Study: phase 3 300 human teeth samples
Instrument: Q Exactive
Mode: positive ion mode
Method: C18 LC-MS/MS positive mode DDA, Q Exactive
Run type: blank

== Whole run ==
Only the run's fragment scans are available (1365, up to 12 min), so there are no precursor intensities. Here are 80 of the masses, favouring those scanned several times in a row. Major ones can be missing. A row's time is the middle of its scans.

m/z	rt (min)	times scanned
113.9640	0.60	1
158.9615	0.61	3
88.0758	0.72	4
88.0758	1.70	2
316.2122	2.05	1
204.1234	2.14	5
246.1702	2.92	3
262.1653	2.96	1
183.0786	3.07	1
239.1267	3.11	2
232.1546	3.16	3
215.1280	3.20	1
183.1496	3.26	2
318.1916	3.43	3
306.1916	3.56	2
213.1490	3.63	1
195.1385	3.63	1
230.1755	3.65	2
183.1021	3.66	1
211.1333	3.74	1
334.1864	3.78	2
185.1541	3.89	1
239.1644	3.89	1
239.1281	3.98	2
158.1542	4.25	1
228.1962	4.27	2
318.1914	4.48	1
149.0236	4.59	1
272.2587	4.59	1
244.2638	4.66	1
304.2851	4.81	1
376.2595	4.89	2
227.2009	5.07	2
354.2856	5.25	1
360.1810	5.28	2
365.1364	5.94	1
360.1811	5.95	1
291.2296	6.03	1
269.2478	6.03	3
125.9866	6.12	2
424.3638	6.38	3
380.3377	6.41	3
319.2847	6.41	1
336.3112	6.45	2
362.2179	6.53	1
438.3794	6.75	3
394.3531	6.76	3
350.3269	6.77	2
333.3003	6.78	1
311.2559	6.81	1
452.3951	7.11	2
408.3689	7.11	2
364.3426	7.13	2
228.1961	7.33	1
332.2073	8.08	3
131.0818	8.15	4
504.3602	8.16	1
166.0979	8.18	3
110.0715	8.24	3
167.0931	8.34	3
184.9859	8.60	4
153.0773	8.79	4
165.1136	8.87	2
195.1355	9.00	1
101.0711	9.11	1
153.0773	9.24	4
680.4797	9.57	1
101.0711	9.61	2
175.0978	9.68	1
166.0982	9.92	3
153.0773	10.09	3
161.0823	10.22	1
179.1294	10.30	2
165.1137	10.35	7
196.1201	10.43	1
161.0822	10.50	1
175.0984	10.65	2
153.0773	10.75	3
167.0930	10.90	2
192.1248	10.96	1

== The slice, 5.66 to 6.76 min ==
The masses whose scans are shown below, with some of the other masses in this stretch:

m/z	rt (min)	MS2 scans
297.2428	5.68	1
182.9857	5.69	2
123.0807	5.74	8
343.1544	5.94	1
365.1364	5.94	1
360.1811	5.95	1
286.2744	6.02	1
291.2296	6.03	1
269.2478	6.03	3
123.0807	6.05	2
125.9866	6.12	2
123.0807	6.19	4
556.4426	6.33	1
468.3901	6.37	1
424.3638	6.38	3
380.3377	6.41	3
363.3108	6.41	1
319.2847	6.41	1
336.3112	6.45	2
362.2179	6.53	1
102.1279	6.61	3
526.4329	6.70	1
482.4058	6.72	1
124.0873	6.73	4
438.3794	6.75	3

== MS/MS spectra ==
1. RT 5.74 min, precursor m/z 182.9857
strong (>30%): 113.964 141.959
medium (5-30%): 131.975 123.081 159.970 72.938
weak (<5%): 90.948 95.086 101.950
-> Likely inorganic or metal-containing ion.

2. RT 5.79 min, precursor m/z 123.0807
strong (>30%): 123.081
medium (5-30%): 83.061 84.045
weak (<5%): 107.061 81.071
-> Best ion formula, uncertain: C8H11O+.

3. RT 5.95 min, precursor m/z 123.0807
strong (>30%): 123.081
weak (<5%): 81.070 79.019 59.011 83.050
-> Likely formula C8H10O ([M+H]+, ion C8H11O+).
Peaks:
123.081 precursor
81.070 C6H9+
79.019 C5H3O+
Structure candidates for C8H10O [M+H]+, most likely first:
3-methylbicyclo[2.2.1]hept-5-en-2-one, CC1C(=O)C2C=CC1C2 0.08
4,5-dimethyl-7-oxabicyclo[2.2.1]hepta-1(6),2-diene, CC1C=C2C=CC1(C)O2 0.08
1-methylbicyclo[2.2.1]hept-2-en-7-one, CC12C=CC(CC1)C2=O 0.07
something else 0.77

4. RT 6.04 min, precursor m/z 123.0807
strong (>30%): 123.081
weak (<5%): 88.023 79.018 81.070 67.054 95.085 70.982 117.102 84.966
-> Likely formula C8H10O ([M+H]+, ion C8H11O+).
Peaks:
123.081 precursor
95.085 C7H11+
81.070 C6H9+
79.018 C5H3O+
67.054 C5H7+
Structure candidates for C8H10O [M+H]+, most likely first:
2-Phenylethanol, OCCc1ccccc1 0.17
4-Methylbenzyl alcohol, Cc1ccc(CO)cc1 0.05
something else 0.78

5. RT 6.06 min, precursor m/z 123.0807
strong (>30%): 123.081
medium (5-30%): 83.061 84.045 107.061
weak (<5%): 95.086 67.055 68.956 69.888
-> Best ion formula, uncertain: C8H11O+.

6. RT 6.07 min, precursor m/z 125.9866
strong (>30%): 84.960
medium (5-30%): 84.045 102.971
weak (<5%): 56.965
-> Likely calcium adduct ion: CaC3H4NO2+.

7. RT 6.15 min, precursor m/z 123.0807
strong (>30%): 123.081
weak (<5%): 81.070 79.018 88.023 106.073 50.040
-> Likely formula C8H10O ([M+H]+, ion C8H11O+).
Peaks:
123.081 precursor
81.070 C6H9+
79.018 C5H3O+
Structure candidates for C8H10O [M+H]+, most likely first:
2-Phenylethanol, OCCc1ccccc1 0.17
4-Methylbenzyl alcohol, Cc1ccc(CO)cc1 0.04
3-methylbenzyl alcohol, Cc1cccc(CO)c1 0.03
something else 0.76

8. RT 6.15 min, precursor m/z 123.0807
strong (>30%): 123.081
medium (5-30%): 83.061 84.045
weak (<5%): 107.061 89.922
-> Likely formula C8H10O ([M+H]+, ion C8H11O+).

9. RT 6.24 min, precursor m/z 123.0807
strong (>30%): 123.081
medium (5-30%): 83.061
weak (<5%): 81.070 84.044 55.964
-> Likely formula C8H10O ([M+H]+, ion C8H11O+).

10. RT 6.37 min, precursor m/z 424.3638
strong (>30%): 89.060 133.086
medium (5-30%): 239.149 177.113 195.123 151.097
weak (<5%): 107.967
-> Likely Laureth-5, CCCCCCCCCCCCOCCOCCOCCOCCOCCO or a close isomer (C22H46O6, [M+NH4]+). Class: Organooxygen compounds.
Peaks:
239.149 C10H23O6+
195.123 C8H19O5+
151.097 C6H15O4+
Structure candidates for C22H46O6 [M+NH4]+, most likely first:
Laureth-5, CCCCCCCCCCCCOCCOCCOCCOCCOCCO 0.49
CCCCCCCCCCC(C)OCCOCCOCCOCCOCCO 0.17
CCCCCCCCCC(CC)OCCOCCOCCOCCOCCO 0.09
CCCCCCCC(CCCC)OCCOCCOCCOCCOCCO 0.04
something else 0.21

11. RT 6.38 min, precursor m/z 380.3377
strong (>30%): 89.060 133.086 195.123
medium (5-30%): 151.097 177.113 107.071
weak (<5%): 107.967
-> [M+NH4]+ of C20H42O5; a weak lead is 3,6,9,12-Tetraoxatetracosan-1-ol, CCCCCCCCCCCCOCCOCCOCCOCCO or something close to it. Class: Organooxygen compounds.
Peaks:
195.123 C8H19O5+
151.097 C6H15O4+
107.071 C4H11O3+

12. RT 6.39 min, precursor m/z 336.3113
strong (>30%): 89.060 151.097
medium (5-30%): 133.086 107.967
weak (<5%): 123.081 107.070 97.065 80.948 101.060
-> Likely Triethylene Glycol Monododecyl Ether, CCCCCCCCCCCCOCCOCCOCCO or a close isomer (C18H38O4, [M+NH4]+).
Peaks:
151.097 C6H15O4+
123.081 C8H11O+
107.070 C4H11O3+

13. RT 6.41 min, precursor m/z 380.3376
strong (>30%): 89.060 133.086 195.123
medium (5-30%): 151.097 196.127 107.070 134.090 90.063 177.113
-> [M+NH4]+ of C20H42O5; a weak lead is 3,6,9,12-Tetraoxatetracosan-1-ol, CCCCCCCCCCCCOCCOCCOCCOCCO or something close to it.
Peaks:
195.123 C8H19O5+
151.097 C6H15O4+
107.070 C4H11O3+

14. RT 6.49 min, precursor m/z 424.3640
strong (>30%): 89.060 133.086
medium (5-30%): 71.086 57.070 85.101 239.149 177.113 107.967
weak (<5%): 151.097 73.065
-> [M+NH4]+ of C22H46O6; a weak lead is Laureth-5, CCCCCCCCCCCCOCCOCCOCCOCCOCCO or something close to it.
Peaks:
239.149 C10H23O6+
151.097 C6H15O4+
85.101 C6H13+
71.086 C5H11+
57.070 C4H9+

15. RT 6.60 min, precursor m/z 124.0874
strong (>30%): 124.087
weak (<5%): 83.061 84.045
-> Ion formula C6H10N3+; adduct and structure open. Class: Diazines. This scan alone may not settle the call.
Peaks:
124.087 precursor
83.061 C4H7N2+

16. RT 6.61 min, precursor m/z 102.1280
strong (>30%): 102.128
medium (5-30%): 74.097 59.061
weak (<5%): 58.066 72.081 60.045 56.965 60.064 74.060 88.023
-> [M+H]+ of C6H15N, probably Triethylamine, CCN(CC)CC. Class: Organonitrogen compounds.
Peaks:
102.128 precursor
74.097 C4H12N+
72.081 C4H10N+
58.066 C3H8N+
Structure candidates for C6H15N [M+H]+, most likely first:
Triethylamine, CCN(CC)CC 0.79
something else 0.21

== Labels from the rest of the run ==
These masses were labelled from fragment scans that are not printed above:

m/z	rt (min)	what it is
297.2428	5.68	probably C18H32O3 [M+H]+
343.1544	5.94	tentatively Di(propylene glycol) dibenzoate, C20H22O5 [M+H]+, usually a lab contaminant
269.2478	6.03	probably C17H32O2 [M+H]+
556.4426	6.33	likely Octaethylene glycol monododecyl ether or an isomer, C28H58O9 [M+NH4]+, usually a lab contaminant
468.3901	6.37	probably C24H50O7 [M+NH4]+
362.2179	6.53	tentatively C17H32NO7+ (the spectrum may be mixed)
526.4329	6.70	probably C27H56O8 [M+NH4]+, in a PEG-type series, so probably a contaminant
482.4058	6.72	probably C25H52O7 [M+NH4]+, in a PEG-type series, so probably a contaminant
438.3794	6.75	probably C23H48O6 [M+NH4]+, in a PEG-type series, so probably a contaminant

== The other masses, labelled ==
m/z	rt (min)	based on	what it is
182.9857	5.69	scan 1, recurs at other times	probably an inorganic or metal-containing ion (perhaps background, or a peak's tail)
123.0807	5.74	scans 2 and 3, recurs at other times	probably C8H10O [M+H]+ (perhaps background, or a peak's tail)
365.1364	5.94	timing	probably [M+Na]+ of the molecule that gives 343.1544 (tentatively Di(propylene glycol) dibenzoate), usually a lab contaminant
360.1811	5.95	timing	probably [M+NH4]+ of the molecule that gives 343.1544 (tentatively Di(propylene glycol) dibenzoate), usually a lab contaminant
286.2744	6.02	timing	probably [M+NH4]+ of the molecule that gives 269.2478 (C17H32O2)
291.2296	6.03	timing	probably [M+Na]+ of the molecule that gives 269.2478 (C17H32O2)
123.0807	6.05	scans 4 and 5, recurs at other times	probably C8H10O [M+H]+ (perhaps background, or a peak's tail)
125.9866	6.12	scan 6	probably a calcium adduct ion
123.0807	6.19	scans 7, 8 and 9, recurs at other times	probably C8H10O [M+H]+ (perhaps background, or a peak's tail)
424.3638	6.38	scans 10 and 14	likely Laureth-5 or an isomer, C22H46O6 [M+NH4]+, usually a lab contaminant
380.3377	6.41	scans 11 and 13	tentatively 3,6,9,12-Tetraoxatetracosan-1-ol or an isomer, C20H42O5 [M+NH4]+, usually a lab contaminant
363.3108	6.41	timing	probably [M+H]+ of the molecule that gives 380.3377 (tentatively 3,6,9,12-Tetraoxatetracosan-1-ol or an isomer), usually a lab contaminant
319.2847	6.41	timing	probably [M+H]+ of the molecule that gives 336.3112 (likely Triethylene Glycol Monododecyl Ether or an isomer), usually a lab contaminant
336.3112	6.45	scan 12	likely Triethylene Glycol Monododecyl Ether or an isomer, C18H38O4 [M+NH4]+, usually a lab contaminant
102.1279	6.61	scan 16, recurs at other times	likely Triethylamine, C6H15N [M+H]+, usually a lab contaminant (perhaps background, or a peak's tail)
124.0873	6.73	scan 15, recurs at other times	probably C6H10N3+ (perhaps background, or a peak's tail)

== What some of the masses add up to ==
- At 5.94 min, 3 masses probably come from one molecule, tentatively Di(propylene glycol) dibenzoate (C20H22O5), usually a lab contaminant: 343.1544 [M+H]+, 365.1364 [M+Na]+ and 360.1811 [M+NH4]+.
- At 6.03 min, 3 masses probably come from one molecule, C17H32O2: 269.2478 [M+H]+, 291.2296 [M+Na]+ and 286.2744 [M+NH4]+.
- At 6.41 min, 2 masses probably come from one molecule, tentatively 3,6,9,12-Tetraoxatetracosan-1-ol or an isomer (C20H42O5), usually a lab contaminant: 380.3377 [M+NH4]+ and 363.3108 [M+H]+.
- At 6.45 min, 2 masses probably come from one molecule, likely Triethylene Glycol Monododecyl Ether or an isomer (C18H38O4), usually a lab contaminant: 336.3112 [M+NH4]+ and 319.2847 [M+H]+.